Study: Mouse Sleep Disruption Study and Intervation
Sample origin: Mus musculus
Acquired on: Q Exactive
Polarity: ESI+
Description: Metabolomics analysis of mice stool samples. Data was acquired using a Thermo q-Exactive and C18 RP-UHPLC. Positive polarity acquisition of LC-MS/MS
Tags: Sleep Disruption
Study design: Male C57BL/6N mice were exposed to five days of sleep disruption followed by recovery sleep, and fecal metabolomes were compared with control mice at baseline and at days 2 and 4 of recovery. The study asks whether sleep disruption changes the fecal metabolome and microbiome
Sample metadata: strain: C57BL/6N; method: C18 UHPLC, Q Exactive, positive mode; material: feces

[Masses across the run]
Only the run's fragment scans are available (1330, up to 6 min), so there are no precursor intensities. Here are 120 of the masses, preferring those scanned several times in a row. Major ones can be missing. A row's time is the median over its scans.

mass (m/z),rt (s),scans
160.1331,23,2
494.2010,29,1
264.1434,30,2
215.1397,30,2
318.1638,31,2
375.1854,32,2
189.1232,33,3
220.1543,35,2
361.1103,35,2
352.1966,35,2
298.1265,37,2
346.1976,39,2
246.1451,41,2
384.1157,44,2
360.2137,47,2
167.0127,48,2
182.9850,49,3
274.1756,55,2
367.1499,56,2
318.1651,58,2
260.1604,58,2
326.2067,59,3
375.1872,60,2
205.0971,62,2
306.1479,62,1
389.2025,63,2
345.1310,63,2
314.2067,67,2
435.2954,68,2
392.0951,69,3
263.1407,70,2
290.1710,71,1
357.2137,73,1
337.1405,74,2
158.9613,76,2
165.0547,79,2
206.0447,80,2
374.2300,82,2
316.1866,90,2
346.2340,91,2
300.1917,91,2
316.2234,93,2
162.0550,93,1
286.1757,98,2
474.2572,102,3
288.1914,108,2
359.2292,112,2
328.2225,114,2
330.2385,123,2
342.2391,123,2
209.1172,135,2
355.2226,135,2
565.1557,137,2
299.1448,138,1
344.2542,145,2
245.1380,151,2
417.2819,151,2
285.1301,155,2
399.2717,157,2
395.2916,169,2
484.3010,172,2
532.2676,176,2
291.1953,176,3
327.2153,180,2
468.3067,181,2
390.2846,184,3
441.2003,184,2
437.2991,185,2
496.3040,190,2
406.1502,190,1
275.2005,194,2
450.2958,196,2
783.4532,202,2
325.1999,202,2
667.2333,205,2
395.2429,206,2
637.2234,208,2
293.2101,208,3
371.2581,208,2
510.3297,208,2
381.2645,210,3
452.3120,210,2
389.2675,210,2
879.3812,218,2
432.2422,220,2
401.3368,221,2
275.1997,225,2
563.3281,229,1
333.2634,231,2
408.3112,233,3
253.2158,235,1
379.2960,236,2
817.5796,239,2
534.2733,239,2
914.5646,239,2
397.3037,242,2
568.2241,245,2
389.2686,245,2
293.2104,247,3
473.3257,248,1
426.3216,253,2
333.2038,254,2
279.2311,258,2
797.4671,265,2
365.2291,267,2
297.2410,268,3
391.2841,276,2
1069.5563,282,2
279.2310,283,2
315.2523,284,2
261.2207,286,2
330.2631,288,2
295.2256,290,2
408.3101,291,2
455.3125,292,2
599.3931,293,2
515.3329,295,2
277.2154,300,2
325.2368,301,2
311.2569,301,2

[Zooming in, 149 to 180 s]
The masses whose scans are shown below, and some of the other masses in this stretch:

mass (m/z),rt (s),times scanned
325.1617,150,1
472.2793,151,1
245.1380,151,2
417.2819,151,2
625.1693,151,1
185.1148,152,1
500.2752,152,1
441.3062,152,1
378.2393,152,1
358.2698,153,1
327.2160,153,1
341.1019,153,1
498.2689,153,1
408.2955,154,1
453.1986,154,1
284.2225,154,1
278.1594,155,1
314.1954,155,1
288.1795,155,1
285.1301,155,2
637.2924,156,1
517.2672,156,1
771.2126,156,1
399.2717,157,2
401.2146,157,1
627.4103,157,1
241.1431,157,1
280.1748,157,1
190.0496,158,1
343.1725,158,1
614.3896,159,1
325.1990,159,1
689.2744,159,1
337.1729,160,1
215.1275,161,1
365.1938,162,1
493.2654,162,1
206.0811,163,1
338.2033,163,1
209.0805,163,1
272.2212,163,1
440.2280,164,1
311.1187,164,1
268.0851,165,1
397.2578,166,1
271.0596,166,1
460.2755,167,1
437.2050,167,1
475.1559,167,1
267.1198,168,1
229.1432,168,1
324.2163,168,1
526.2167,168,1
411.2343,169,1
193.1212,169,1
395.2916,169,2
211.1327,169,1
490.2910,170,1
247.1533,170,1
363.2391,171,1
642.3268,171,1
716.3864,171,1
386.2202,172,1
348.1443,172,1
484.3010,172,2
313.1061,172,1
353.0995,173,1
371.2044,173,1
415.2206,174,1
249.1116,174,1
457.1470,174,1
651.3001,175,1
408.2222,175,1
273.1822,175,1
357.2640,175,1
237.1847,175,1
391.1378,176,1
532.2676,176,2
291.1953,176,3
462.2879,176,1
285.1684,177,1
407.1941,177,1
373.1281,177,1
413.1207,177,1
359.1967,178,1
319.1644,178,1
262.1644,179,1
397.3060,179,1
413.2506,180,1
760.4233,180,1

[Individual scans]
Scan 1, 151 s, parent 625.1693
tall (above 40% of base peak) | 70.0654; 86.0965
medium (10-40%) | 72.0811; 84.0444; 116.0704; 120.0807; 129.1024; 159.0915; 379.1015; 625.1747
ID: Fragments with one fitting formula: 159.0915 C10H11N2+, 120.0807 C8H10N+, 116.0704 C5H10NO2+, 86.0965 C5H12N+, 84.0444 C4H6NO+, 72.0811 C4H10N+, 70.0654 C4H8N+. Often a marker: 120.0807 (phenylalanine immonium), 86.0965 (leucine or isoleucine immonium), 70.0654 (proline immonium); isomers are possible. Tentative formulas, best first: C23H33N2O18+, score 0.13. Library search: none.

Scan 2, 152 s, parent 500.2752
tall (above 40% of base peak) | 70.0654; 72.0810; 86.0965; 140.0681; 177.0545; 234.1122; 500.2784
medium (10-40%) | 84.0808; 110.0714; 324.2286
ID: C27H38N3O6+; most likely C27H37N3O6 as [M+H]+. No structure assigned. Confidence 0.93.
Peaks: m/z 70.0654 C4H8N+ | m/z 72.0810 C4H10N+ | m/z 84.0808 C5H10N+ | m/z 86.0965 C5H12N+ | m/z 110.0714 C5H8N3+ | m/z 177.0545 C10H9O3+ | m/z 234.1122 C13H16NO3+ | m/z 324.2286 C17H30N3O3+ | m/z 500.2784 C27H38N3O6+ (precursor)

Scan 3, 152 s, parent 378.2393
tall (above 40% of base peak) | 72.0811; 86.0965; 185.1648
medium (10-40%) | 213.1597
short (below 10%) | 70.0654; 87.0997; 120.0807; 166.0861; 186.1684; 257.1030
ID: C20H32N3O4+; most likely C20H31N3O4 as [M+H]+. No structure assigned. Confidence 0.98.
Peaks: m/z 70.0654 C4H8N+ | m/z 72.0811 C4H10N+ | m/z 86.0965 C5H12N+ | m/z 120.0807 C8H10N+ | m/z 166.0861 C9H12NO2+ | m/z 185.1648 C10H21N2O+ | m/z 213.1597 C11H21N2O2+
Possible structures for C20H31N3O4 [M+H]+ (probability): Ile-Val-Phe, CCC(C)C(N)C(=O)NC(C(=O)NC(Cc1ccccc1)C(=O)O)C(C)C 0.44 | Leu-Val-Phe, CC(C)CC(N)C(=O)NC(C(=O)NC(Cc1ccccc1)C(=O)O)C(C)C 0.04 | Val-Ile-Phe, CCC(C)C(NC(=O)C(N)C(C)C)C(=O)NC(Cc1ccccc1)C(=O)O 0.03 | something else 0.49

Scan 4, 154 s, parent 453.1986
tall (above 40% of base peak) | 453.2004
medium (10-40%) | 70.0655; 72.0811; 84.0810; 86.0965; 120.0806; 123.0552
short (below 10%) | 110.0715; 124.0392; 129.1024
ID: C23H30N2NaO6+; most likely C23H30N2O6 as [M+Na]+. No structure assigned. Another ion of the same compound would help confirm this. Confidence 0.91.
Peaks: m/z 70.0655 C4H8N+ | m/z 72.0811 C4H10N+ | m/z 84.0810 C5H10N+ | m/z 86.0965 C5H12N+ | m/z 120.0806 C8H10N+ | m/z 123.0552 C6H7N2O+ | m/z 124.0392 C6H6NO2+ | m/z 129.1024 C6H13N2O+ | m/z 453.2004 C23H30N2NaO6+ (precursor)

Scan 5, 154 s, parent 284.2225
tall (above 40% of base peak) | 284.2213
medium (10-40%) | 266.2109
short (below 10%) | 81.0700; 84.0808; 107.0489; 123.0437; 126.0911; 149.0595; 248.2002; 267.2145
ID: C16H30NO3+; most likely C16H29NO3 as [M+H]+. No structure assigned. Confidence 0.78.
Peaks: m/z 81.0700 C6H9+ | m/z 84.0808 C5H10N+ | m/z 107.0489 C7H7O+ | m/z 123.0437 C7H7O2+ | m/z 126.0911 C7H12NO+ | m/z 149.0595 C9H9O2+ | m/z 248.2002 C16H26NO+ | m/z 266.2109 C16H28NO2+ | m/z 284.2213 C16H30NO3+ (precursor)

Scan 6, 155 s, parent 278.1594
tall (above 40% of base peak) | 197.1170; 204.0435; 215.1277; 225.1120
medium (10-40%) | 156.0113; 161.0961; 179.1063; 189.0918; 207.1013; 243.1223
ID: C12H24NO6+; most likely C12H20O6 as [M+NH4]+. No structure assigned. Confidence 0.96.
Peaks: m/z 161.0961 C11H13O+ | m/z 179.1063 C11H15O2+ | m/z 189.0918 C12H13O2+ | m/z 197.1170 C11H17O3+ | m/z 207.1013 C12H15O3+ | m/z 215.1277 C11H19O4+ | m/z 225.1120 C12H17O4+ | m/z 243.1223 C12H19O5+
Possible structures for C12H20O6 [M+NH4]+ (probability): O=C(O)CCCCCCCC(=O)CC(O)C(=O)O (in silico) 0.14 | 8-[(2S,4S)-2,4-dihydroxy-3-oxooxolan-2-yl]octanoic acid, O=C(O)CCCCCCCC1(O)OCC(O)C1=O 0.09 | something else 0.77

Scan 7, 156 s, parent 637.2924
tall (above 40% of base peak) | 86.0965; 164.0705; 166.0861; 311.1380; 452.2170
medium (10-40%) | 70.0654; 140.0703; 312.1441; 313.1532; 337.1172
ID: Fragments with one fitting formula: 86.0965 C5H12N+, 70.0654 C4H8N+. Often a marker: 86.0965 (leucine or isoleucine immonium), 70.0654 (proline immonium); isomers are possible. No formula scored well. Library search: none.

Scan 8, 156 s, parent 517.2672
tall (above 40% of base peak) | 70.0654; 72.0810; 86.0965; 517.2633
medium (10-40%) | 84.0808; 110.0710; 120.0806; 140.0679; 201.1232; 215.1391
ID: Fragments with one fitting formula: 120.0806 C8H10N+, 86.0965 C5H12N+, 84.0808 C5H10N+, 72.0810 C4H10N+, 70.0654 C4H8N+. Often a marker: 120.0806 (phenylalanine immonium), 86.0965 (leucine or isoleucine immonium), 84.0808 (lysine or pipecolate immonium); isomers are possible. No formula scored well. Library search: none.

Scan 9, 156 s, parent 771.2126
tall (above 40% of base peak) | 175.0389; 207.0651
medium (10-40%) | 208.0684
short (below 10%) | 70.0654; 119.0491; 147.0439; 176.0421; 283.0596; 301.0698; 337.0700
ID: Composition C37H39O18+; not identified further. Confidence 0.99.
Peaks: m/z 119.0491 C8H7O+ | m/z 147.0439 C9H7O2+ | m/z 175.0389 C10H7O3+ | m/z 207.0651 C11H11O4+ | m/z 283.0596 C16H11O5+ | m/z 301.0698 C16H13O6+ | m/z 337.0700 C19H13O6+

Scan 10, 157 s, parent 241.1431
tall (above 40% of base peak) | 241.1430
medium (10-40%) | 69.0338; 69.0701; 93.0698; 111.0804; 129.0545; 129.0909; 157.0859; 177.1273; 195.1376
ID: C13H21O4+; most likely C13H20O4 as [M+H]+. No structure assigned. Confidence 0.90.
Peaks: m/z 69.0338 C4H5O+ | m/z 69.0701 C5H9+ | m/z 93.0698 C7H9+ | m/z 111.0804 C7H11O+ | m/z 129.0545 C6H9O3+ | m/z 129.0909 C7H13O2+ | m/z 157.0859 C8H13O3+ | m/z 177.1273 C12H17O+ | m/z 195.1376 C12H19O2+ | m/z 241.1430 C13H21O4+ (precursor)

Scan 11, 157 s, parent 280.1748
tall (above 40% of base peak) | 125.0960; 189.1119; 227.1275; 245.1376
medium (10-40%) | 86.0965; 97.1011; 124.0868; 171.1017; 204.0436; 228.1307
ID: Composition C12H26NO6+; not identified further. Confidence 1.00.
Peaks: m/z 97.1011 C7H13+ | m/z 125.0960 C8H13O+ | m/z 171.1017 C9H15O3+ | m/z 189.1119 C9H17O4+ | m/z 227.1275 C12H19O4+ | m/z 245.1376 C12H21O5+

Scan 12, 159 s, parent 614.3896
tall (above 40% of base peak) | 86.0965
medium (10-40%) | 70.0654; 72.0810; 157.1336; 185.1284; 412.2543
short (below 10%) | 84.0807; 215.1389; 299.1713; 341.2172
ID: C28H52N7O8+; most likely C28H51N7O8 as [M+H]+. No structure assigned. Confidence 0.92.
Peaks: m/z 70.0654 C4H8N+ | m/z 72.0810 C4H10N+ | m/z 84.0807 C5H10N+ | m/z 86.0965 C5H12N+ | m/z 157.1336 C8H17N2O+ | m/z 185.1284 C9H17N2O2+ | m/z 215.1389 C10H19N2O3+ | m/z 412.2543 C19H34N5O5+

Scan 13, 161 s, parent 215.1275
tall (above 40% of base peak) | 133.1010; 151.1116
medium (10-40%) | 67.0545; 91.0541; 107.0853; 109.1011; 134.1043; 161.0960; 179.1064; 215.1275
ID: [M+H]+ of C11H18O4. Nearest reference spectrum 2-Undecenedioic acid, O=C(O)C=CCCCCCCCC(=O)O; the fit is partial, so an isomer is as likely.
Peaks: m/z 91.0541 C7H7+ | m/z 107.0853 C8H11+ | m/z 109.1011 C8H13+ | m/z 133.1010 C10H13+ | m/z 151.1116 C10H15O+ | m/z 215.1275 C11H19O4+ (precursor)

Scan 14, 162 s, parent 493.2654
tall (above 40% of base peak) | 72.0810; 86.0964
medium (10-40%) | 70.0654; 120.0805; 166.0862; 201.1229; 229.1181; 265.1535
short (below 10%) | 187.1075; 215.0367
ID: Composition C24H37N4O7+; not identified further. Confidence 1.00.
Peaks: m/z 70.0654 C4H8N+ | m/z 72.0810 C4H10N+ | m/z 86.0964 C5H12N+ | m/z 120.0805 C8H10N+ | m/z 166.0862 C9H12NO2+ | m/z 187.1075 C8H15N2O3+ | m/z 201.1229 C9H17N2O3+ | m/z 229.1181 C10H17N2O4+ | m/z 265.1535 C14H21N2O3+

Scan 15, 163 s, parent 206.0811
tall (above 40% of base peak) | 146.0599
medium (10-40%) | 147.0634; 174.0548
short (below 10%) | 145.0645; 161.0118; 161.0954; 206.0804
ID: C11H12NO3+; most likely C11H11NO3 as [M+H]+. No structure assigned. Confidence 0.98.
Peaks: m/z 145.0645 C10H9O+ | m/z 146.0599 C9H8NO+ | m/z 174.0548 C10H8NO2+ | m/z 206.0804 C11H12NO3+ (precursor)
Possible structures for C11H11NO3 [M+H]+ (probability): Methyl oxindole-3-acetate, COC(=O)CC1C(=O)Nc2ccccc21 0.40 | something else 0.60

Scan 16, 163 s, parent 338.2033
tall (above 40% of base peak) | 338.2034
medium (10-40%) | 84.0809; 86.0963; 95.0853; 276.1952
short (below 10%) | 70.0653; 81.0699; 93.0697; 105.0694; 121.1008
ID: Fragments with one fitting formula: 121.1008 C9H13+, 105.0694 C8H9+, 95.0853 C7H11+, 93.0697 C7H9+, 86.0963 C5H12N+, 84.0809 C5H10N+, 81.0699 C6H9+, 70.0653 C4H8N+. Often a marker: 86.0963 (leucine or isoleucine immonium), 84.0809 (lysine or pipecolate immonium), 70.0653 (proline immonium); isomers are possible. No formula scored well. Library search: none.

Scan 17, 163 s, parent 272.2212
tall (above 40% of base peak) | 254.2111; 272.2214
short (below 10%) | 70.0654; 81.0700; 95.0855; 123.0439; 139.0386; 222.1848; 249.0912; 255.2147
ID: C15H30NO3+; most likely C15H29NO3 as [M+H]+. No structure assigned. Confidence 0.91.
Peaks: m/z 70.0654 C4H8N+ | m/z 81.0700 C6H9+ | m/z 95.0855 C7H11+ | m/z 123.0439 C7H7O2+ | m/z 222.1848 C14H24NO+ | m/z 254.2111 C15H28NO2+ | m/z 272.2214 C15H30NO3+ (precursor)

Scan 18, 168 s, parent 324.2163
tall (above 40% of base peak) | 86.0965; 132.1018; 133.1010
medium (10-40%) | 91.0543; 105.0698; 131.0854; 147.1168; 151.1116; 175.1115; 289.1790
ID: Composition C18H30NO4+; not identified further. Confidence 1.00.
Peaks: m/z 86.0965 C5H12N+ | m/z 91.0543 C7H7+ | m/z 105.0698 C8H9+ | m/z 131.0854 C10H11+ | m/z 132.1018 C6H14NO2+ | m/z 133.1010 C10H13+ | m/z 147.1168 C11H15+ | m/z 151.1116 C10H15O+ | m/z 175.1115 C12H15O+ | m/z 289.1790 C18H25O3+

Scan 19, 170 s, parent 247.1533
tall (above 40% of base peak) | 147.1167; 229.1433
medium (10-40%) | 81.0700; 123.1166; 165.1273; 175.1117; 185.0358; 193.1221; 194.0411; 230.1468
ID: C12H23O5+; most likely C12H22O5 as [M+H]+. No structure assigned. Confidence 0.98.
Peaks: m/z 81.0700 C6H9+ | m/z 123.1166 C9H15+ | m/z 147.1167 C11H15+ | m/z 165.1273 C11H17O+ | m/z 175.1117 C12H15O+ | m/z 193.1221 C12H17O2+ | m/z 229.1433 C12H21O4+

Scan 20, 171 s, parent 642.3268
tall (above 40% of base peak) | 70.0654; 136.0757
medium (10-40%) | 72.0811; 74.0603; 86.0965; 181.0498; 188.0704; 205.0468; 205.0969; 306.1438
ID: Fragments with one fitting formula: 86.0965 C5H12N+, 74.0603 C3H8NO+, 72.0811 C4H10N+, 70.0654 C4H8N+. Often a marker: 86.0965 (leucine or isoleucine immonium), 70.0654 (proline immonium); isomers are possible. No formula scored well. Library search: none.

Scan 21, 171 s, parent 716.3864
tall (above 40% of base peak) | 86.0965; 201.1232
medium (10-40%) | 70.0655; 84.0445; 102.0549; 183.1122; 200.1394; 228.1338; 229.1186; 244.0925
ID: C31H54N7O12+; most likely C31H53N7O12 as [M+H]+. No structure assigned. Confidence 0.92. Likely class: Carboxylic acids and derivatives.
Peaks: m/z 70.0655 C4H8N+ | m/z 84.0445 C4H6NO+ | m/z 86.0965 C5H12N+ | m/z 102.0549 C4H8NO2+ | m/z 183.1122 C9H15N2O2+ | m/z 200.1394 C9H18N3O2+ | m/z 201.1232 C9H17N2O3+ | m/z 228.1338 C10H18N3O3+

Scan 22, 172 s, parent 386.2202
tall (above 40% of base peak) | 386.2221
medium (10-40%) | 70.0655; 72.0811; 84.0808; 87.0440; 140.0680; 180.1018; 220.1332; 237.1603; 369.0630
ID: Fragments with one fitting formula: 87.0440 C4H7O2+, 84.0808 C5H10N+, 72.0811 C4H10N+, 70.0655 C4H8N+. Often a marker: 84.0808 (lysine or pipecolate immonium), 70.0655 (proline immonium); isomers are possible. No formula scored well. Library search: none.

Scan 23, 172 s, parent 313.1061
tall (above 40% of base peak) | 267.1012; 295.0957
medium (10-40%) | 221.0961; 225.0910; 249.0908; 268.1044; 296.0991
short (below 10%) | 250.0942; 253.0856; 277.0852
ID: C18H17O5+; most likely C18H16O5 as [M+H]+. No structure assigned. Confidence 0.89.
Peaks: m/z 221.0961 C16H13O+ | m/z 225.0910 C15H13O2+ | m/z 249.0908 C17H13O2+ | m/z 253.0856 C16H13O3+ | m/z 267.1012 C17H15O3+ | m/z 277.0852 C18H13O3+ | m/z 295.0957 C18H15O4+

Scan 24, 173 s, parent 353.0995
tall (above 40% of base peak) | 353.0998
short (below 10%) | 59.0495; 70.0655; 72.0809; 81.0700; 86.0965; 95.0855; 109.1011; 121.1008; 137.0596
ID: Fragments with one fitting formula: 121.1008 C9H13+, 109.1011 C8H13+, 95.0855 C7H11+, 86.0965 C5H12N+, 81.0700 C6H9+, 72.0809 C4H10N+, 70.0655 C4H8N+, 59.0495 C3H7O+. Often a marker: 86.0965 (leucine or isoleucine immonium), 70.0655 (proline immonium); isomers are possible. No formula scored well. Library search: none.

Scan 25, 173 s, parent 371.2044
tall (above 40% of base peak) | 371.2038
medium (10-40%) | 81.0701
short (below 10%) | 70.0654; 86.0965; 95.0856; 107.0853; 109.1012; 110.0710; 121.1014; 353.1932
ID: Precursor loses H2O to 353.1932. Fragments with one fitting formula: 121.1014 C9H13+, 109.1012 C8H13+, 107.0853 C8H11+, 95.0856 C7H11+, 86.0965 C5H12N+, 81.0701 C6H9+, 70.0654 C4H8N+. Often a marker: 86.0965 (leucine or isoleucine immonium), 70.0654 (proline immonium); isomers are possible. No formula scored well. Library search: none.

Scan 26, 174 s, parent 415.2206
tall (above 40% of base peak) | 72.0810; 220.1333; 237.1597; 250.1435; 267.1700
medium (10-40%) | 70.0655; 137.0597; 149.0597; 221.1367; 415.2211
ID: C23H31N2O5+; most likely C23H30N2O5 as [M+H]+. No structure assigned. Confidence 1.00.
Peaks: m/z 70.0655 C4H8N+ | m/z 72.0810 C4H10N+ | m/z 137.0597 C8H9O2+ | m/z 149.0597 C9H9O2+ | m/z 220.1333 C13H18NO2+ | m/z 237.1597 C13H21N2O2+ | m/z 250.1435 C14H20NO3+ | m/z 267.1700 C14H23N2O3+ | m/z 415.2211 C23H31N2O5+ (precursor)
Possible structures for C23H30N2O5 [M+H]+ (probability): COc1cc(CCC(=O)NCCCCNC(=O)CCc2ccc(O)cc2)ccc1O (in silico) 0.21 | something else 0.79

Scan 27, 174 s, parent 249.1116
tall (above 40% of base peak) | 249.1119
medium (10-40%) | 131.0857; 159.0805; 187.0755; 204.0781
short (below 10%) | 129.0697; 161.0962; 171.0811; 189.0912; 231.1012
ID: Precursor loses H2O to 231.1012, C2H4O2 to 189.0912. Fragments with one fitting formula: 131.0857 C10H11+, 129.0697 C10H9+. No formula scored well. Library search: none.

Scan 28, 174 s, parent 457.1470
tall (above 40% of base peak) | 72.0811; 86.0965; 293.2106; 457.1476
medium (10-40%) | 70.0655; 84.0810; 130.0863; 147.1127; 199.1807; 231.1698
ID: Fragments with one fitting formula: 147.1127 C6H15N2O2+, 86.0965 C5H12N+, 84.0810 C5H10N+, 72.0811 C4H10N+, 70.0655 C4H8N+. Often a marker: 86.0965 (leucine or isoleucine immonium), 84.0810 (lysine or pipecolate immonium), 70.0655 (proline immonium); isomers are possible. No formula scored well. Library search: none.

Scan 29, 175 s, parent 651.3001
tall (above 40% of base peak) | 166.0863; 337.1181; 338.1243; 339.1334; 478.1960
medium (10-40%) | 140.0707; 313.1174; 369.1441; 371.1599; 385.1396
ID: C34H43N4O9+; most likely C34H42N4O9 as [M+H]+. No structure assigned. Confidence 0.88.
Peaks: m/z 140.0707 C7H10NO2+ | m/z 166.0863 C9H12NO2+ | m/z 313.1174 C17H17N2O4+ | m/z 337.1181 C19H17N2O4+ | m/z 339.1334 C19H19N2O4+ | m/z 369.1441 C20H21N2O5+ | m/z 371.1599 C20H23N2O5+ | m/z 385.1396 C20H21N2O6+ | m/z 478.1960 C26H28N3O6+

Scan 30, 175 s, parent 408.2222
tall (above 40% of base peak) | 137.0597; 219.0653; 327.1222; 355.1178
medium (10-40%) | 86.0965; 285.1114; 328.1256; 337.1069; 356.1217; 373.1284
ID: Fragments with one fitting formula: 86.0965 C5H12N+. No formula scored well. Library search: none.

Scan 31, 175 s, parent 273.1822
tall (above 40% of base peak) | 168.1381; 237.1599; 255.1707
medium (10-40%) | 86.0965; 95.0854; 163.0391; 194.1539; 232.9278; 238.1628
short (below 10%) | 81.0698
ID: C13H25N2O4+; most likely C13H24N2O4 as [M+H]+. No structure assigned. This scan alone may not settle the call. Confidence 0.73.
Peaks: m/z 81.0698 C6H9+ | m/z 86.0965 C5H12N+ | m/z 95.0854 C7H11+ | m/z 168.1381 C10H18NO+ | m/z 194.1539 C12H20NO+ | m/z 237.1599 C13H21N2O2+ | m/z 255.1707 C13H23N2O3+

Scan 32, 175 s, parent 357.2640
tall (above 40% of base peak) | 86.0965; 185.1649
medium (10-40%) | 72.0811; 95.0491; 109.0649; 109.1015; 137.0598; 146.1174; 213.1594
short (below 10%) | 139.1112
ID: Fragments with one fitting formula: 109.1015 C8H13+, 86.0965 C5H12N+, 72.0811 C4H10N+. Often a marker: 86.0965 (leucine or isoleucine immonium); isomers are possible. No formula scored well. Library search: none.

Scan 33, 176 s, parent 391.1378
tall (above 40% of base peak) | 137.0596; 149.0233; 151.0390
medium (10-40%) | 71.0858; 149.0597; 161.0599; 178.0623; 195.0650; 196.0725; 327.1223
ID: Precursor loses CH2O2 + H2O to 327.1223. Fragments with one fitting formula: 71.0858 C5H11+. No formula scored well. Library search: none.

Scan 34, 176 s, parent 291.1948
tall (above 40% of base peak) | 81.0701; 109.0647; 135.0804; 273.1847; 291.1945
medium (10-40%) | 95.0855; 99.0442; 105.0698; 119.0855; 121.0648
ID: Composition C18H27O3+; not identified further. Confidence 1.00.
Peaks: m/z 81.0701 C6H9+ | m/z 95.0855 C7H11+ | m/z 99.0442 C5H7O2+ | m/z 105.0698 C8H9+ | m/z 109.0647 C7H9O+ | m/z 119.0855 C9H11+ | m/z 121.0648 C8H9O+ | m/z 135.0804 C9H11O+ | m/z 273.1847 C18H25O2+ | m/z 291.1945 C18H27O3+ (precursor)

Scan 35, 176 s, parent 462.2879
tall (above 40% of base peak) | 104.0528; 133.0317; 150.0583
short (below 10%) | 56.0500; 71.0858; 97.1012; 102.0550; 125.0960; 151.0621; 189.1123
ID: Best ion formula, uncertain: C23H44NO6S+. Confidence 0.72.
Peaks: m/z 56.0500 C3H6N+ | m/z 97.1012 C7H13+ | m/z 102.0550 C4H8NO2+ | m/z 104.0528 C4H10NS+ | m/z 125.0960 C8H13O+ | m/z 133.0317 C5H9O2S+ | m/z 150.0583 C5H12NO2S+ | m/z 189.1123 C9H17O4+

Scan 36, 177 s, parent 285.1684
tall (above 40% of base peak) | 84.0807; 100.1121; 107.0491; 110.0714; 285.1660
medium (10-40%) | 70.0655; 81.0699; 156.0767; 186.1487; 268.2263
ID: Fragments with one fitting formula: 100.1121 C6H14N+, 84.0807 C5H10N+, 81.0699 C6H9+, 70.0655 C4H8N+. Often a marker: 84.0807 (lysine or pipecolate immonium), 70.0655 (proline immonium); isomers are possible. No formula scored well. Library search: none.

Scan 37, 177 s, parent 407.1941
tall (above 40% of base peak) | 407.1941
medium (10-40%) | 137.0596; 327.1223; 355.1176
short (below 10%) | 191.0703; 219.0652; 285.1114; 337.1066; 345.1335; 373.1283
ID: C22H28N2NaO4+; most likely C22H28N2O4 as [M+Na]+. No structure assigned. Another ion of the same compound would help confirm this. Confidence 0.83.
Peaks: m/z 137.0596 C8H9O2+ | m/z 191.0703 C11H11O3+ | m/z 219.0652 C12H11O4+ | m/z 407.1941 C22H28N2NaO4+ (precursor)

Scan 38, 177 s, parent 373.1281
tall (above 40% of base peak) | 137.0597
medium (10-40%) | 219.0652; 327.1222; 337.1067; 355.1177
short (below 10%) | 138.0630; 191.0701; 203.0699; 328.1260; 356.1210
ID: C20H21O7+; most likely C20H20O7 as [M+H]+. No structure assigned. Confidence 0.86.
Peaks: m/z 137.0597 C8H9O2+ | m/z 191.0701 C11H11O3+ | m/z 203.0699 C12H11O3+ | m/z 219.0652 C12H11O4+ | m/z 327.1222 C19H19O5+ | m/z 337.1067 C20H17O5+ | m/z 355.1177 C20H19O6+

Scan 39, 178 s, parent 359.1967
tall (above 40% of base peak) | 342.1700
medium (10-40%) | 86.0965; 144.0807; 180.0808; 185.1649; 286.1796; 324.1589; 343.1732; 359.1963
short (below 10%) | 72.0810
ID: C20H27N2O4+; most likely C20H26N2O4 as [M+H]+. No structure assigned. Confidence 0.80.
Peaks: m/z 72.0810 C4H10N+ | m/z 86.0965 C5H12N+ | m/z 144.0807 C10H10N+ | m/z 180.0808 C13H10N+ | m/z 185.1649 C10H21N2O+ | m/z 286.1796 C18H24NO2+ | m/z 324.1589 C20H22NO3+ | m/z 342.1700 C20H24NO4+ | m/z 359.1963 C20H27N2O4+ (precursor)
Possible structures for C20H26N2O4 [M+H]+ (probability): O=C(O)CCCCCCCC1NC(C(=O)O)Cc2c1[nH]c1ccccc21 (in silico) 0.17 | something else 0.83

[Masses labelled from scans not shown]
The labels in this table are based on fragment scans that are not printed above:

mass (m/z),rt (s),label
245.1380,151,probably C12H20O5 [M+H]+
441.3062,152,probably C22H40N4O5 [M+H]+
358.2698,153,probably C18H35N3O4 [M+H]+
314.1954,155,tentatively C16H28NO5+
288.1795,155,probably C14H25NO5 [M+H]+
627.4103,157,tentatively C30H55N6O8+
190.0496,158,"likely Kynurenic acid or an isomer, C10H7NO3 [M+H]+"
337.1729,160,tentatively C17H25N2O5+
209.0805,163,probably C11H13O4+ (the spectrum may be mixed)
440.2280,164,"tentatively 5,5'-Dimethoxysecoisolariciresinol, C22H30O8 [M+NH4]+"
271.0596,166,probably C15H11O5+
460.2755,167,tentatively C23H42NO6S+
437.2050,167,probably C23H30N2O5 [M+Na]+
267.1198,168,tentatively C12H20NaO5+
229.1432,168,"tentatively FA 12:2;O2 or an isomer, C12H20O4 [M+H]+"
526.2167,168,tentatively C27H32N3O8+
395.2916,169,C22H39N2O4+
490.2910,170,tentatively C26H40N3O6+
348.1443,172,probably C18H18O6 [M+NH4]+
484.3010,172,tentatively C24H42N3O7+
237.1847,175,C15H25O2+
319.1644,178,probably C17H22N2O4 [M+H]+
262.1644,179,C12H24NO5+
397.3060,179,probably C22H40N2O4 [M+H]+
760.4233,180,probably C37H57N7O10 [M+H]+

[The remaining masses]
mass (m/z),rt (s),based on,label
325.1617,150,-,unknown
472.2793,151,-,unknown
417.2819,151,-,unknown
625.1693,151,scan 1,unknown
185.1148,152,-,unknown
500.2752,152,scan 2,probably C27H37N3O6 [M+H]+
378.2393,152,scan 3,probably C20H31N3O4 [M+H]+
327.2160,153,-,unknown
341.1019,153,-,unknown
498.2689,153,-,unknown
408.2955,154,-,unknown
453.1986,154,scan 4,probably C23H30N2O6 [M+Na]+
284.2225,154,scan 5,probably C16H29NO3 [M+H]+
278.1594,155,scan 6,probably C12H20O6 [M+NH4]+
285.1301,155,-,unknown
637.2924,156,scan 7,unknown
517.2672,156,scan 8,unknown
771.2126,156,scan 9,C37H39O18+
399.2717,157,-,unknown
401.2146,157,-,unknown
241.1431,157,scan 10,probably C13H20O4 [M+H]+
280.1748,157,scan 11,C12H26NO6+
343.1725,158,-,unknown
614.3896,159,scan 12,probably C28H51N7O8 [M+H]+
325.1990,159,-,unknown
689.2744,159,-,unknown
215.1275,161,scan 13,"tentatively 2-Undecenedioic acid or an isomer, C11H18O4 [M+H]+"
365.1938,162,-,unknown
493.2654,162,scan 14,C24H37N4O7+
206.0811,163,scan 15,probably C11H11NO3 [M+H]+
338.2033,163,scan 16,unknown
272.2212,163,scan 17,probably C15H29NO3 [M+H]+
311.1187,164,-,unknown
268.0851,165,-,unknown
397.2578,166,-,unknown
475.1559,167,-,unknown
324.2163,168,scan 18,C18H30NO4+
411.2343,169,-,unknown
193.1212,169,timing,probably [M+H-2H2O]+ of the molecule that gives 229.1432 (tentatively FA 12:2;O2 or an isomer)
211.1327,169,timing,probably [M+H-H2O]+ of the molecule that gives 229.1432 (tentatively FA 12:2;O2 or an isomer)
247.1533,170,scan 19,probably C12H22O5 [M+H]+
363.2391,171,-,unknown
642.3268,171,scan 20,unknown
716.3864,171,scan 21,probably C31H53N7O12 [M+H]+
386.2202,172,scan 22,unknown
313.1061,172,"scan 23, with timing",probably [M+H-H2O]+ of the molecule that gives 348.1443 (C18H18O6)
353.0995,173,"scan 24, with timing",probably [M+Na]+ of the molecule that gives 348.1443 (C18H18O6)
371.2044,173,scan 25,unknown
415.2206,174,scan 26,probably C23H30N2O5 [M+H]+
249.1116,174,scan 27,unknown
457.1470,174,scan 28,unknown
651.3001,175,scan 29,probably C34H42N4O9 [M+H]+
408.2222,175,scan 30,unknown
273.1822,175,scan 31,probably C13H24N2O4 [M+H]+
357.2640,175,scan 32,unknown
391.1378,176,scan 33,unknown
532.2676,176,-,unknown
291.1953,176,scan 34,C18H27O3+
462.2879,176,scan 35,tentatively C23H44NO6S+
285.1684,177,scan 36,unknown
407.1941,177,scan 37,probably C22H28N2O4 [M+Na]+
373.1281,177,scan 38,probably C20H20O7 [M+H]+
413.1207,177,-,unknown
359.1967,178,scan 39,probably C20H26N2O4 [M+H]+
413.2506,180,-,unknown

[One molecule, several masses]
- At 168 s, 3 masses probably come from one molecule, tentatively FA 12:2;O2 or an isomer (C12H20O4): 229.1432 [M+H]+, 211.1327 [M+H-H2O]+ and 193.1212 [M+H-2H2O]+.
- At 172 s, 3 masses probably come from one molecule, C18H18O6: 348.1443 [M+NH4]+, 353.0995 [M+Na]+ and 313.1061 [M+H-H2O]+.